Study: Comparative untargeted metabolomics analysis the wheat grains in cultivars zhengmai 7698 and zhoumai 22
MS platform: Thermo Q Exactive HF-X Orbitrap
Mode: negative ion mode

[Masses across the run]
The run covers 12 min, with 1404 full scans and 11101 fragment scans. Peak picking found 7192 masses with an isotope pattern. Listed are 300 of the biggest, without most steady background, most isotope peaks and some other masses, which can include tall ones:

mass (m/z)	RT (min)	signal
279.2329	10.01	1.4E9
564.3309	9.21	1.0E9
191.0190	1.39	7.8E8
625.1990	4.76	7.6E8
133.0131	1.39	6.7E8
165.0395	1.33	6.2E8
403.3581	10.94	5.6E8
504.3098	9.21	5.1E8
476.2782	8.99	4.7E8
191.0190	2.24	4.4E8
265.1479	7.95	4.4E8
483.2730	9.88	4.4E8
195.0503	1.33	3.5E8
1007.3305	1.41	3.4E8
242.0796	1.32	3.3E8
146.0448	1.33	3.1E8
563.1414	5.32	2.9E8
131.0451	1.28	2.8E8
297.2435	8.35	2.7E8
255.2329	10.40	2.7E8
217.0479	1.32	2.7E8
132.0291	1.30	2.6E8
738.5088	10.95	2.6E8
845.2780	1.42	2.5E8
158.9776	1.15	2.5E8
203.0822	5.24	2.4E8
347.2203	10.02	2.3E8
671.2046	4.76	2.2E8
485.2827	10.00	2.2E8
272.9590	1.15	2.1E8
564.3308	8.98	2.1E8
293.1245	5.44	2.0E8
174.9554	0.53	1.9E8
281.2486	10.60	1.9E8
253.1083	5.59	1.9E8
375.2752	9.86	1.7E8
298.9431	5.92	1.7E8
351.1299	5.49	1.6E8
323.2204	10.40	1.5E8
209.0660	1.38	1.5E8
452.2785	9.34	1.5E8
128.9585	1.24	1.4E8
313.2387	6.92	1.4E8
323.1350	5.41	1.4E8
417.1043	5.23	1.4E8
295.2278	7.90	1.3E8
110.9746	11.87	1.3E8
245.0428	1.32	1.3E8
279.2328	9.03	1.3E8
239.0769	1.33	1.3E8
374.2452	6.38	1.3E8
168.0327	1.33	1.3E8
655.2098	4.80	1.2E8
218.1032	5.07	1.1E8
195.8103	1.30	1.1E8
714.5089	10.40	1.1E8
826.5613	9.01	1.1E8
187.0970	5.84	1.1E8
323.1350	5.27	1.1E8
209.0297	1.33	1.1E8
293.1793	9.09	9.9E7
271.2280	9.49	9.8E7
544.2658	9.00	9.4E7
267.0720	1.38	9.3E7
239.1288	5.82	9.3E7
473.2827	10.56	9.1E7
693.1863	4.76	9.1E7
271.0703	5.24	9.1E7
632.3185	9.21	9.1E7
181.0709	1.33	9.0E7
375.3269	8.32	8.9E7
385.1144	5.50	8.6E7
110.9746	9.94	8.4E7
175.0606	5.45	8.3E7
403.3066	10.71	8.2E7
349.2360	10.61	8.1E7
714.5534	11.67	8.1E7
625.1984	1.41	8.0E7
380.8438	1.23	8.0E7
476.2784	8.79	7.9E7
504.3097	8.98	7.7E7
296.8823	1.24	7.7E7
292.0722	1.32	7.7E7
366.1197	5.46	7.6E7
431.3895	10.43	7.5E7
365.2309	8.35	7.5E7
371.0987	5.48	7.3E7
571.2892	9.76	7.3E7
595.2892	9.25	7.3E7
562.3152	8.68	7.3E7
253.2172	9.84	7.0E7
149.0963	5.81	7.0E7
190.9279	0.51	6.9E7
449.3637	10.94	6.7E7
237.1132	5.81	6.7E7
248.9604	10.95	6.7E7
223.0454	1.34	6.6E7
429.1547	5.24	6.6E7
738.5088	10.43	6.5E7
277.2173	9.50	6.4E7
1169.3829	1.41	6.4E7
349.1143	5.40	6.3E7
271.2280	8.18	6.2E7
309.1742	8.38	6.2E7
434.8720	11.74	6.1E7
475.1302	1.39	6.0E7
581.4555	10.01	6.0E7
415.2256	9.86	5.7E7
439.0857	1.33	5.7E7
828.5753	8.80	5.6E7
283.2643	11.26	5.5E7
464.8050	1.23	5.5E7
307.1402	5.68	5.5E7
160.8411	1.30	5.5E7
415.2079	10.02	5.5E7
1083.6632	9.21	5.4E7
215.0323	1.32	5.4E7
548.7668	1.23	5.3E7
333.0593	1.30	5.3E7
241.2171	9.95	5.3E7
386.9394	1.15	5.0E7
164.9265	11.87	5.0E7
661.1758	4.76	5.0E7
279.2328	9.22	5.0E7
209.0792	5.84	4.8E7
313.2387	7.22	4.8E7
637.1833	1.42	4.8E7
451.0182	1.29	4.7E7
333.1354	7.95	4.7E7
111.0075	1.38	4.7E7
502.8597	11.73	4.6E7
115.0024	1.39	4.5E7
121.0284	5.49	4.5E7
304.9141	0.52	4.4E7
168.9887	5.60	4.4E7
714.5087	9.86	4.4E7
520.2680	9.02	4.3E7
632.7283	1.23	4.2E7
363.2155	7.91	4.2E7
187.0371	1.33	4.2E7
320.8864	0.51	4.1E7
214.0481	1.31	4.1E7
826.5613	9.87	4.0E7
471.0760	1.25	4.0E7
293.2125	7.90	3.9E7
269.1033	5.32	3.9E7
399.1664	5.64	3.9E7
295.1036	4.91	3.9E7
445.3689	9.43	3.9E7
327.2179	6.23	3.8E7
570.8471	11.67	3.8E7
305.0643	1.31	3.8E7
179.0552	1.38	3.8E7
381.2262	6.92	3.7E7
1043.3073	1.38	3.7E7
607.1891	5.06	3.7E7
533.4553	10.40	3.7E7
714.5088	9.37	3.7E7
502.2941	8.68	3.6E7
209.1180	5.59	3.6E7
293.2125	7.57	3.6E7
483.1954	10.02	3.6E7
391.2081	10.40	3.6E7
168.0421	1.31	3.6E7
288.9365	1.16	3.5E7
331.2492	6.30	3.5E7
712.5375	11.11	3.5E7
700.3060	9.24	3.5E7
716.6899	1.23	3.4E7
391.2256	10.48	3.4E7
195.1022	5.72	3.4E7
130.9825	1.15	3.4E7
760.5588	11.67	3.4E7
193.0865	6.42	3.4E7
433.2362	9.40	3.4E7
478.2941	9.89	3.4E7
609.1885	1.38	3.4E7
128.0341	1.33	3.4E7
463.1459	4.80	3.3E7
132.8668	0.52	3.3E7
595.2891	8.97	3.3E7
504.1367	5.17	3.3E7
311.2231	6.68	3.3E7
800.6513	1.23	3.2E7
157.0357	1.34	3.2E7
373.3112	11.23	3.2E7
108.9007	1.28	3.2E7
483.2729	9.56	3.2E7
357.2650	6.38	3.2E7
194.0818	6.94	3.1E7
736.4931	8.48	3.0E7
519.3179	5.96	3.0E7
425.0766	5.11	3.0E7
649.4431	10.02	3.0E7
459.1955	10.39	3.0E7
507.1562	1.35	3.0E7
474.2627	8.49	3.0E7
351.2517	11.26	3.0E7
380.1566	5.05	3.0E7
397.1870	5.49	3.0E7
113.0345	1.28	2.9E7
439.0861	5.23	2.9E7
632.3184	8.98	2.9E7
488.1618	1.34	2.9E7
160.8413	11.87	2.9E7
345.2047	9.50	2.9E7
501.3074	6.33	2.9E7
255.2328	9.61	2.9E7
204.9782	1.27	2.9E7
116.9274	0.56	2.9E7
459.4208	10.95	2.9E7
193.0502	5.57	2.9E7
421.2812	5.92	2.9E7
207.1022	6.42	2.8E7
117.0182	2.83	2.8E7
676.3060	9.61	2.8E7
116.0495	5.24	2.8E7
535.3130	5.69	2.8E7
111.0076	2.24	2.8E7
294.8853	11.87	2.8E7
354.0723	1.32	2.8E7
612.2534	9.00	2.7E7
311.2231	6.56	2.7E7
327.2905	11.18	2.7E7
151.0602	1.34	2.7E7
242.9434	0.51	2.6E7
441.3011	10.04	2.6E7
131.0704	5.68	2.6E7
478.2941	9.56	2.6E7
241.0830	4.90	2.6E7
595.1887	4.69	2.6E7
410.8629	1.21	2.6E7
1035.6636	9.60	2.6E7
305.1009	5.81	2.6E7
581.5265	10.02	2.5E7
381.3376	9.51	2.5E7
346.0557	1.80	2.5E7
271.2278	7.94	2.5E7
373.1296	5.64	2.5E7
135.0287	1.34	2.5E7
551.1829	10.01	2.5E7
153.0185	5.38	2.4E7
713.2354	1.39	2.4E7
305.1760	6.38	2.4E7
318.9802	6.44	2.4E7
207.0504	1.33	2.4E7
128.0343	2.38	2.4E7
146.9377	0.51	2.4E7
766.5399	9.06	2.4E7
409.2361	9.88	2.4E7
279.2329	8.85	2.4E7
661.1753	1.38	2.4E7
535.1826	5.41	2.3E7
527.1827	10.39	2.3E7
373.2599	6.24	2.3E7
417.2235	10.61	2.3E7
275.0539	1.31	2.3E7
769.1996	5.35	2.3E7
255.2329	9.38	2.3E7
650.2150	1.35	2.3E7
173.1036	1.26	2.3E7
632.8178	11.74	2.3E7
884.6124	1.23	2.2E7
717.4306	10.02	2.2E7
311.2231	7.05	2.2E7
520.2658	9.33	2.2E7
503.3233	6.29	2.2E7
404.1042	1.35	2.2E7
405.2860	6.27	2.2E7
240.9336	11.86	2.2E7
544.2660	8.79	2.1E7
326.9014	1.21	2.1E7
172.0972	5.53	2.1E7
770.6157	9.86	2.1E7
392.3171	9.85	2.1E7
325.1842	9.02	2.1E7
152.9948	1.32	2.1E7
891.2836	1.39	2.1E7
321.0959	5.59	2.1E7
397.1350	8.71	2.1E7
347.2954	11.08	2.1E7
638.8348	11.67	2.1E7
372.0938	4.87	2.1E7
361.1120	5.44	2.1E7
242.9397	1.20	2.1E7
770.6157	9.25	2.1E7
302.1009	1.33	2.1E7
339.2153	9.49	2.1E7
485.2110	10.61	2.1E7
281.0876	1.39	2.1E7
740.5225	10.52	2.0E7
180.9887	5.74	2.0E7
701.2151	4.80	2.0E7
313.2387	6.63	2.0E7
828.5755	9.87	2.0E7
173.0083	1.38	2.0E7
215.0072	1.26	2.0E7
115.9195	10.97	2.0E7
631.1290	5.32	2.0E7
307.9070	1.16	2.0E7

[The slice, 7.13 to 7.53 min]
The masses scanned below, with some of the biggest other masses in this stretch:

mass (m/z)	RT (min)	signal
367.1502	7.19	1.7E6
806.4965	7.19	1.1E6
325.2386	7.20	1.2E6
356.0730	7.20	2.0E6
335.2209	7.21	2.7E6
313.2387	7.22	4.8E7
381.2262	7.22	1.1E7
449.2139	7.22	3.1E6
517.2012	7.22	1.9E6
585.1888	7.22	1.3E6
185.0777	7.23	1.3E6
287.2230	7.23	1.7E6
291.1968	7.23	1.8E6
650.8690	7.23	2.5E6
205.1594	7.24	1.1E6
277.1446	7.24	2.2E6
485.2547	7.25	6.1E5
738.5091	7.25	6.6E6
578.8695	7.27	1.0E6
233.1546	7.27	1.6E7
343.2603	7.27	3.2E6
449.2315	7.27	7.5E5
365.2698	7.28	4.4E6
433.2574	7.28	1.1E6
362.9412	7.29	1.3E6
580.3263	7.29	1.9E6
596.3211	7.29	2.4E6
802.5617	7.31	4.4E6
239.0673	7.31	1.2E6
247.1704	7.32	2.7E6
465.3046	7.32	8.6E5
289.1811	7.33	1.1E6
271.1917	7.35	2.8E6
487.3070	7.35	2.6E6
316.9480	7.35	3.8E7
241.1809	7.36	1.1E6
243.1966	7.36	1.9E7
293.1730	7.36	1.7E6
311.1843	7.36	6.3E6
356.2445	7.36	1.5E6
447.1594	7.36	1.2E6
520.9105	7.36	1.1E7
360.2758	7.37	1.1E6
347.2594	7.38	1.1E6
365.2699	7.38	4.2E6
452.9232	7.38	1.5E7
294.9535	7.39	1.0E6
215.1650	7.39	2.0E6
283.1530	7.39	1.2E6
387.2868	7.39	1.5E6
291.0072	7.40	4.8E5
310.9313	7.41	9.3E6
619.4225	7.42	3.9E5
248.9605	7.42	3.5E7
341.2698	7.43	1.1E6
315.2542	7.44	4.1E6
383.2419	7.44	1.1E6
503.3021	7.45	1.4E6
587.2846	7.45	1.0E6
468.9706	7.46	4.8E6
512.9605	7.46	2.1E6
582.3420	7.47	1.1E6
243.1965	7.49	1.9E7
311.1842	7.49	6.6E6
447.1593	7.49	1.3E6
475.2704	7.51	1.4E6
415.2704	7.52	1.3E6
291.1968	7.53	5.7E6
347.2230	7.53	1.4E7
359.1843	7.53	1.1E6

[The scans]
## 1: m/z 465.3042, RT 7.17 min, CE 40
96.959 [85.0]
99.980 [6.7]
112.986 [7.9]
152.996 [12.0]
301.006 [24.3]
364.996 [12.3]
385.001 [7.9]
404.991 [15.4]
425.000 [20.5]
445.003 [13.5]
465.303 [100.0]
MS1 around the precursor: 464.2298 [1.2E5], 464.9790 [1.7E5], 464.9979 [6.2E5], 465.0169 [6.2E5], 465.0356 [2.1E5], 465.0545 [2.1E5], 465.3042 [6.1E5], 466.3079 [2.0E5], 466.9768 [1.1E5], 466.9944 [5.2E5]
Likely cholesterol sulfate, CC(C)CCCC(C)C1CCC2C3CC=C4CC(OS(=O)(=O)O)CCC4(C)C3CCC12C or a close isomer (C27H46O4S, [M-H]-). The spectrum may be mixed.

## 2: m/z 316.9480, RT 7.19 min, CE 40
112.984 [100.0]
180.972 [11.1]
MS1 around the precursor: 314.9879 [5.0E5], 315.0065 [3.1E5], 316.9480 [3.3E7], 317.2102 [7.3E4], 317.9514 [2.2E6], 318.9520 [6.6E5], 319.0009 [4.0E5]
Likely salt cluster ion: C5HO6F6Na2-.

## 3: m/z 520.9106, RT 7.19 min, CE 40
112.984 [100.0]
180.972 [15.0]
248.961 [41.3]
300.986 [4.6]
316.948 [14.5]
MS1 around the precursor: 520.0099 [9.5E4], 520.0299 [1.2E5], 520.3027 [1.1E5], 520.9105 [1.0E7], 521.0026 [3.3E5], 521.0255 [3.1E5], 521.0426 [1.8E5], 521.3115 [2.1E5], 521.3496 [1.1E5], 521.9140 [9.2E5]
Likely inorganic or metal-containing ion.

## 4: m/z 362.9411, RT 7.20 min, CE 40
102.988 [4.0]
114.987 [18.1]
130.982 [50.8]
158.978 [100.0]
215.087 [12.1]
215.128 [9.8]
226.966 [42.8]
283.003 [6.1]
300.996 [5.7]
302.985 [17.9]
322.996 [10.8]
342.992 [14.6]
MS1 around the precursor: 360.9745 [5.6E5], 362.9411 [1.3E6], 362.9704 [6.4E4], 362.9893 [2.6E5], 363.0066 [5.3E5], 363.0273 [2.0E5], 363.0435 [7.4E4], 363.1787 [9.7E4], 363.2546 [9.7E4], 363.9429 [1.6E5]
Likely inorganic or metal-containing ion. The spectrum may be mixed.

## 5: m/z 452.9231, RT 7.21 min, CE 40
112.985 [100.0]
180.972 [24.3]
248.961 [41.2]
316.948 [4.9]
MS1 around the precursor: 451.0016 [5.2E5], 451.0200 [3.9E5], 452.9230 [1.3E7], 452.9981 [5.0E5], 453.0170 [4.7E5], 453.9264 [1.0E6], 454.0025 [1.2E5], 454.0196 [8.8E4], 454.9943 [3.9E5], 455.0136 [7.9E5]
Likely inorganic or metal-containing ion.

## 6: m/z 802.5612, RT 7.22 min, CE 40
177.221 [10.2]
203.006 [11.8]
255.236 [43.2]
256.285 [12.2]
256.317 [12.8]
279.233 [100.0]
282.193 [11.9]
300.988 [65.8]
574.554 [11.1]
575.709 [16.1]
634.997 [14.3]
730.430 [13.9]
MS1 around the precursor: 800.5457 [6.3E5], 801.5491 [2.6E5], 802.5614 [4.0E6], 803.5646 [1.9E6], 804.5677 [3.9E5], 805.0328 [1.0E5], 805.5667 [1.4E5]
Ion formula C43H81NO10P-; adduct and structure open. A better scan would help confirm this.

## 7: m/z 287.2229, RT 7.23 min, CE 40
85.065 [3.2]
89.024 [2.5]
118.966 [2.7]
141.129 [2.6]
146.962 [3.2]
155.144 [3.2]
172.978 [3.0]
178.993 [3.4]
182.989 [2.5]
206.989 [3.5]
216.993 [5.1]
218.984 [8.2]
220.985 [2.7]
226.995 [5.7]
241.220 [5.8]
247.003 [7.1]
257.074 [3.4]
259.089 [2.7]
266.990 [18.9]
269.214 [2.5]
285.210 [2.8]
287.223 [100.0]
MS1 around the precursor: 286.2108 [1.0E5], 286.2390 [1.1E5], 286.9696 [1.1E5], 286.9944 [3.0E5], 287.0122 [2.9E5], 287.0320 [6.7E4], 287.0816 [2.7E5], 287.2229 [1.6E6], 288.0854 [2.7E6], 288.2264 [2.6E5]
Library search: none. No confident formula.

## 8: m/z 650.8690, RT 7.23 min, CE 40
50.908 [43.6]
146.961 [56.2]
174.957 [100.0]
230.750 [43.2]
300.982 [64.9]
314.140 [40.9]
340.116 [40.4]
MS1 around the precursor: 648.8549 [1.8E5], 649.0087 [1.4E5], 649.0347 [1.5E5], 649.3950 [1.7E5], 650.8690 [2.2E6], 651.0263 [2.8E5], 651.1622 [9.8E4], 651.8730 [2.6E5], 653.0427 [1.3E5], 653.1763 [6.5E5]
Likely inorganic or metal-containing ion.

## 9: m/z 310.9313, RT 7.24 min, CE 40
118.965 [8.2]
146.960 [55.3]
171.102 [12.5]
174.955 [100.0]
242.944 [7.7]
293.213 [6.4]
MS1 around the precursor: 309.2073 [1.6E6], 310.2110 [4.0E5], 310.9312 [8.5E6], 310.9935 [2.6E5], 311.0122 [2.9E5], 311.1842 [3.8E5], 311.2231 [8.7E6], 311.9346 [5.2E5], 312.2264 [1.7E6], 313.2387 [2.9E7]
Likely inorganic or metal-containing ion. The spectrum may be mixed.

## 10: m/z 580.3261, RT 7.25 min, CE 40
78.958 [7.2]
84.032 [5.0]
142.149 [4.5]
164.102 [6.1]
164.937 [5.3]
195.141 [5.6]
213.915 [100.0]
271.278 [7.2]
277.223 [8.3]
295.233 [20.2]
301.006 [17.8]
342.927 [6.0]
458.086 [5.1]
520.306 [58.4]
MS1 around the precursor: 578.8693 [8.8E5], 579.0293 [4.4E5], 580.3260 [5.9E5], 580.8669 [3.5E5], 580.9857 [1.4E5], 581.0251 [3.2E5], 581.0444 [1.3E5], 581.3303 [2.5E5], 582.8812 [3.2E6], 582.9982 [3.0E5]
Ion formula C27H51NO10P-; adduct and structure open. A better scan would help confirm this. Much of the strong signal is not assigned to this ion. The spectrum may be mixed.

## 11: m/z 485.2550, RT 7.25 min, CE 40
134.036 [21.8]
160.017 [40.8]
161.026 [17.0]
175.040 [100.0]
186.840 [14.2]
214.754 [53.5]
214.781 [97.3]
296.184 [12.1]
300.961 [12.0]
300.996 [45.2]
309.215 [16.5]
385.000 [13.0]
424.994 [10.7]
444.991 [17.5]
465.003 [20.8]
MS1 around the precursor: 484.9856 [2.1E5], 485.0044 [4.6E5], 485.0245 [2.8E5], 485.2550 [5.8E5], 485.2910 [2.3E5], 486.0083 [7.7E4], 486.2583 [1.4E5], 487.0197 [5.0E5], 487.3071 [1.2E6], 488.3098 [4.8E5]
Ion formula probably C28H37O7-. A better scan would help confirm this. The spectrum may be mixed.

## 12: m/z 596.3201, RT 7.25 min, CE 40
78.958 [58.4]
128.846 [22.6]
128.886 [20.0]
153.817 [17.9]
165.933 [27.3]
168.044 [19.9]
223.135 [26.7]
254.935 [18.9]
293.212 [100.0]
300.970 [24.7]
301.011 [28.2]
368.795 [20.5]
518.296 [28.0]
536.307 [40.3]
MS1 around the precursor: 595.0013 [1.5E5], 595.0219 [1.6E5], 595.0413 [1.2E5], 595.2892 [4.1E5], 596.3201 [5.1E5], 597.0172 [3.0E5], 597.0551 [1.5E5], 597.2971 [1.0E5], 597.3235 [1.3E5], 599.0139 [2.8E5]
Tentatively the lipid LPC 18:2;O2 (C26H50NO9P, [M+HCOO]-).
Annotated peaks:
  78.958 O3P-
  168.044 C11H6NO-
  223.135 C16H17N-•
  293.212 C21H27N-•
  518.296 C26H47O8P-•

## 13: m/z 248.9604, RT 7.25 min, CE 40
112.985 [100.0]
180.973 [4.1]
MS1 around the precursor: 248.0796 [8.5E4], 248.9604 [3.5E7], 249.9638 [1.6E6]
Likely salt cluster ion: C4O4F6Na-.

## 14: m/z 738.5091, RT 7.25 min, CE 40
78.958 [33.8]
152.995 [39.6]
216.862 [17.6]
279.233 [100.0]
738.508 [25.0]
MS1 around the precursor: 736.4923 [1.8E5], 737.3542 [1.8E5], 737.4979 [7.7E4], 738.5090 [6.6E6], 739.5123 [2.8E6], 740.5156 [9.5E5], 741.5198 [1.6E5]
Ion formula probably C41H73NO8P-. A better scan would help confirm this.

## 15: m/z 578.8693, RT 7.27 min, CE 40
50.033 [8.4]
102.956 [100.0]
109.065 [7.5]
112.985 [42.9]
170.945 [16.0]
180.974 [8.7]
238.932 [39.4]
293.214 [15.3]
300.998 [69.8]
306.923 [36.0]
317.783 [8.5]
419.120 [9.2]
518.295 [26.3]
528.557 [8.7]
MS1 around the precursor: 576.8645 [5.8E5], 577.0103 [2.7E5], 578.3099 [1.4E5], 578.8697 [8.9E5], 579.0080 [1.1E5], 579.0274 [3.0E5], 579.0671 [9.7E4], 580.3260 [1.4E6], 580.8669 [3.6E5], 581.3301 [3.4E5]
Likely inorganic or metal-containing ion.

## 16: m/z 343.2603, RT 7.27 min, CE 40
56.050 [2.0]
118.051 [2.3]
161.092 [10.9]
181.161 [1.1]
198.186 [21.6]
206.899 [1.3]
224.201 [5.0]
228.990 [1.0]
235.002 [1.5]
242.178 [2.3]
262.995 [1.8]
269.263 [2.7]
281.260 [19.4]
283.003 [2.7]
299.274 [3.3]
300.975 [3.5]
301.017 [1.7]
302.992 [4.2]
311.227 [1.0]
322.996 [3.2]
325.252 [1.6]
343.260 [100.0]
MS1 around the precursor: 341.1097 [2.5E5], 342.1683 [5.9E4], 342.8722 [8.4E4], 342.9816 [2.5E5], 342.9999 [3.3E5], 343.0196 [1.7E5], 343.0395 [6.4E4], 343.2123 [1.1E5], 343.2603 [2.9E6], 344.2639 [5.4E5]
Likely formula C18H36N2O4 ([M-H]-, ion C18H35N2O4-).
Annotated peaks:
  56.050 C3H6N-
  118.051 C4H8NO3-
  161.092 C6H13N2O3-
  198.186 C12H24NO-
  224.201 C14H26NO-
  242.178 C16H22N2-•
  343.260 C18H35N2O4- (precursor)
Structure candidates for C18H36N2O4 [M-H]-, most likely first:
  CCCCCCCCCCCC(=O)NCCN(CCO)CC(=O)O: 46%
  none of these: 54%

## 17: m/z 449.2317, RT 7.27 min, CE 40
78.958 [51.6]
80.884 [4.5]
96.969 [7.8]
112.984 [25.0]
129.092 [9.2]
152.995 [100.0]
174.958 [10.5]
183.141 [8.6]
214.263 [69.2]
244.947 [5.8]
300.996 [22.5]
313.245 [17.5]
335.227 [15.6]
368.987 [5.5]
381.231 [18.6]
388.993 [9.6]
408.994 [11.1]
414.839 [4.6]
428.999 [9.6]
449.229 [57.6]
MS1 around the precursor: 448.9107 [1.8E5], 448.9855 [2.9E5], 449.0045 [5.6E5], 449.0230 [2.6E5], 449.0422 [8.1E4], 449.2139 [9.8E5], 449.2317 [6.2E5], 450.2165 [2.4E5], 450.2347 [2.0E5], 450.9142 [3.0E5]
Tentatively the lipid LPA 18:2;O (C21H39O8P, [M-H]-). The spectrum may be mixed.

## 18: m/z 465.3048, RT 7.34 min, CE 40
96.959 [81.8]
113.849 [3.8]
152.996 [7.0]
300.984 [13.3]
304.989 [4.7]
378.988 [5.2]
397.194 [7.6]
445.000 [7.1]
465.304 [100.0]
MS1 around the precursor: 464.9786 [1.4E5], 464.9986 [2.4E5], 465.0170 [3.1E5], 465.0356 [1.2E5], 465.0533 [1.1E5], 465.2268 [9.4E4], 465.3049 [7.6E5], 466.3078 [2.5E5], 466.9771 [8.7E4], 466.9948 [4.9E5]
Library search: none. Candidate ion formulas, none certain: C27H45O4S- 0.08. The spectrum may be mixed.

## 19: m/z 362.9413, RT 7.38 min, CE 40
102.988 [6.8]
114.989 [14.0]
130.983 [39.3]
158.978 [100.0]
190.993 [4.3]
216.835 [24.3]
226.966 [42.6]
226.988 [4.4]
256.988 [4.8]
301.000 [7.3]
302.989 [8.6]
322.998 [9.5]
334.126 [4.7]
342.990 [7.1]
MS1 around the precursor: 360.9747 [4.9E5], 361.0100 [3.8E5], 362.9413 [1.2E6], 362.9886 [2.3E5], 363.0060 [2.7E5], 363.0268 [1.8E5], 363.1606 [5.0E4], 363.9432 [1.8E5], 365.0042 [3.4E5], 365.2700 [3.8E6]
Likely inorganic or metal-containing ion.

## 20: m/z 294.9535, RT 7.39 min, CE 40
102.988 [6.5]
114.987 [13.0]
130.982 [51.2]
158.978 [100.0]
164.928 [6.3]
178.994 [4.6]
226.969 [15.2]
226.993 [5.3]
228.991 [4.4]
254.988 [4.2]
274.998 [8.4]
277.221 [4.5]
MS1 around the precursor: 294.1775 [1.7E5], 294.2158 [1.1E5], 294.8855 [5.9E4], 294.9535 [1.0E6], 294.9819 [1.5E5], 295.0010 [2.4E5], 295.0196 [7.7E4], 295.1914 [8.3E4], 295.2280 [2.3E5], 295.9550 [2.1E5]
Likely inorganic or metal-containing ion.

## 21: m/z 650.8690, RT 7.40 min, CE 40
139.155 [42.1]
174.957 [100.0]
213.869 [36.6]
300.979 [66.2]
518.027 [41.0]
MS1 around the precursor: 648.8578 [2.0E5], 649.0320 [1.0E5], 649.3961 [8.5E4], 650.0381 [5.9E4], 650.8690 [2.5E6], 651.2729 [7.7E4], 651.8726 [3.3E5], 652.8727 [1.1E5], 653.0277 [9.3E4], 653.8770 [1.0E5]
Likely inorganic or metal-containing ion.

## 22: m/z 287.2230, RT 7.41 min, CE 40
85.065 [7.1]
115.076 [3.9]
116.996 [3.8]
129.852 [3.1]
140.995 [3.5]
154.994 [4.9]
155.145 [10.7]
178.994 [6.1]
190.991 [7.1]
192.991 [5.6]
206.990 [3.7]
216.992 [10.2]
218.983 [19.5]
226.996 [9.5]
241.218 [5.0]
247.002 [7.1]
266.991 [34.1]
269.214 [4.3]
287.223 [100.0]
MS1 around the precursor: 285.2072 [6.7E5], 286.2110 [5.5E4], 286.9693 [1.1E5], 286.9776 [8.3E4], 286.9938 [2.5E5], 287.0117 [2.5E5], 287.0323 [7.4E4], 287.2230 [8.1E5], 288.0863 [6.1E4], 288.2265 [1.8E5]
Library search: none. No confident formula.

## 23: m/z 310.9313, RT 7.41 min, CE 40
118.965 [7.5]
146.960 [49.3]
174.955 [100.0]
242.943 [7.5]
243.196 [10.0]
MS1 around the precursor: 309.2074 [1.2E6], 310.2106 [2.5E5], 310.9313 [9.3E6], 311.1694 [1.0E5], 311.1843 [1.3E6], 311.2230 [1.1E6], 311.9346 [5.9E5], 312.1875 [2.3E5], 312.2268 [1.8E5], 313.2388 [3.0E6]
Likely inorganic or metal-containing ion.

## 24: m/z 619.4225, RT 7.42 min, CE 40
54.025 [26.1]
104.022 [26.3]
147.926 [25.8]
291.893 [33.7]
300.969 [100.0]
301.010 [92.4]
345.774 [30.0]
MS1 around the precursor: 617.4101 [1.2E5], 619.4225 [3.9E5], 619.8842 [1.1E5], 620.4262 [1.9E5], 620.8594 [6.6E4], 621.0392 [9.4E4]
Ion formula probably C36H59O8-. A better scan would help confirm this. Much of the strong signal is not assigned to this ion.

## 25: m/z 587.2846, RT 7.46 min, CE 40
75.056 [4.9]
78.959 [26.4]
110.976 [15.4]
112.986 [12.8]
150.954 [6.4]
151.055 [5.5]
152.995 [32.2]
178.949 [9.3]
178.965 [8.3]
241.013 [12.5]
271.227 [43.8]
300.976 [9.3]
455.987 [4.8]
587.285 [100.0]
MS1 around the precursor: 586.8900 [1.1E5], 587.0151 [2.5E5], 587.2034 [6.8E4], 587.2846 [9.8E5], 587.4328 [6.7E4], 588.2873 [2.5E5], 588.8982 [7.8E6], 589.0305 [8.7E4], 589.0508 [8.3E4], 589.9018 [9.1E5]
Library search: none. No confident formula.

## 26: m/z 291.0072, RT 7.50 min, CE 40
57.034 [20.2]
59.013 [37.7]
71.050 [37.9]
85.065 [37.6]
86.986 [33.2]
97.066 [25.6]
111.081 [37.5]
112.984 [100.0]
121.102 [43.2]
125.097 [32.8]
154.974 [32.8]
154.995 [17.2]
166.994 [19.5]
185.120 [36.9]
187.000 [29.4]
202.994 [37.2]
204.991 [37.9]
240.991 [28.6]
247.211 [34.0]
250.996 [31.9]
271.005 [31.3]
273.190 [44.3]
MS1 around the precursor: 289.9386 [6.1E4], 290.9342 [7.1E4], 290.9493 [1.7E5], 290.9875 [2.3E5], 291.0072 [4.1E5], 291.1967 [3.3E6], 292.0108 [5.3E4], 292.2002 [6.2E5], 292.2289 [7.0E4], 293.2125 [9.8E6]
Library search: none. No confident formula. The spectrum may be mixed.

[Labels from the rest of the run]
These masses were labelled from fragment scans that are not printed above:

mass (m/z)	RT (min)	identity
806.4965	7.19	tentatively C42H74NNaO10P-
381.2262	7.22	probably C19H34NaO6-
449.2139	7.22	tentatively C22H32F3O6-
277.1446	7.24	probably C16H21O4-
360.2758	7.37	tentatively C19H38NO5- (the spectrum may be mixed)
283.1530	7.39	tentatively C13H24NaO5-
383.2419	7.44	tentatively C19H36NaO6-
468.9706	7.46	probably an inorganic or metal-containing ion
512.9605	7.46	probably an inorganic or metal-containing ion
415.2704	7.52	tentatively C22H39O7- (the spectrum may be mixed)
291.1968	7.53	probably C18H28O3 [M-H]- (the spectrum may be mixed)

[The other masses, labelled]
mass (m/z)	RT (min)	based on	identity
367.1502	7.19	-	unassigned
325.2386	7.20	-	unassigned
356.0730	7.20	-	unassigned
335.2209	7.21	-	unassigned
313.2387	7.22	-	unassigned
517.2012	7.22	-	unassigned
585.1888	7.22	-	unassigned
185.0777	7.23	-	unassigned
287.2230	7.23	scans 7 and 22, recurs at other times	unassigned (perhaps background, or a peak's tail)
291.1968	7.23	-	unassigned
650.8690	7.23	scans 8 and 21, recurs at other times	probably an inorganic or metal-containing ion (perhaps background, or a peak's tail)
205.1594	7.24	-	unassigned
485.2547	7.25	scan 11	tentatively C28H37O7- (the spectrum may be mixed)
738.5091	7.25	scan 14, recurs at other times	tentatively C41H73NO8P- (perhaps background, or a peak's tail)
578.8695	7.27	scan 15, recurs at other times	probably an inorganic or metal-containing ion (perhaps background, or a peak's tail)
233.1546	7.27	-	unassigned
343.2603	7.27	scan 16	probably C18H36N2O4 [M-H]-
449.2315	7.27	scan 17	tentatively LPA 18:2;O, C21H39O8P [M-H]- (the spectrum may be mixed)
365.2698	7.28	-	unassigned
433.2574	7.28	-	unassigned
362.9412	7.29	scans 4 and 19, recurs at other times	probably an inorganic or metal-containing ion (perhaps background, or a peak's tail)
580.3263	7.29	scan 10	probably C27H51NO10P- (the spectrum may be mixed)
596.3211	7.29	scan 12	tentatively LPC 18:2;O2, C26H50NO9P [M+HCOO]-
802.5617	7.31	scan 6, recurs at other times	probably C43H81NO10P- (perhaps background, or a peak's tail)
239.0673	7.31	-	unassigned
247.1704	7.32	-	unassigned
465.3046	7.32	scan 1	likely cholesterol sulfate or an isomer, C27H46O4S [M-H]- (the spectrum may be mixed)
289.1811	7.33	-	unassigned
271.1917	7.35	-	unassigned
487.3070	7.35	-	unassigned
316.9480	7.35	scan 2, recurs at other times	probably a salt cluster ion (perhaps background, or a peak's tail)
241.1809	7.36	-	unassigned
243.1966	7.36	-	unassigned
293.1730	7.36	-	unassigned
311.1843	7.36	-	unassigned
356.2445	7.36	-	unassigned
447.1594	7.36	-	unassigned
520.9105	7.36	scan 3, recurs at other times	probably an inorganic or metal-containing ion (perhaps background, or a peak's tail)
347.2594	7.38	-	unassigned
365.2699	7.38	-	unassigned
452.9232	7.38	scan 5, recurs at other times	probably an inorganic or metal-containing ion (perhaps background, or a peak's tail)
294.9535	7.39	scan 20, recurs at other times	probably an inorganic or metal-containing ion (perhaps background, or a peak's tail)
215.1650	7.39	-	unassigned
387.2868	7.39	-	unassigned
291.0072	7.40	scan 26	unassigned
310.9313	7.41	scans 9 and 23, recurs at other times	probably an inorganic or metal-containing ion (perhaps background, or a peak's tail)
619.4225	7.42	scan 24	tentatively C36H59O8- (the spectrum may be mixed)
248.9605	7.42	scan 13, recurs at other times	probably a salt cluster ion (perhaps background, or a peak's tail)
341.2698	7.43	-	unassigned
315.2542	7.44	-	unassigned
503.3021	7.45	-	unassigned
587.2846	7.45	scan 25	unassigned
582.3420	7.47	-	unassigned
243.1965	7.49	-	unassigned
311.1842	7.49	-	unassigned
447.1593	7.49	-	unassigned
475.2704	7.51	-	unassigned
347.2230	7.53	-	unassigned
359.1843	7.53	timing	probably [M-H+HCOONa]- of the molecule that gives 291.1968 (C18H28O3)

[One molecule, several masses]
- At 7.53 min, 2 masses probably come from one molecule, C18H28O3: 291.1968 [M-H]- and 359.1843 [M-H+HCOONa]-.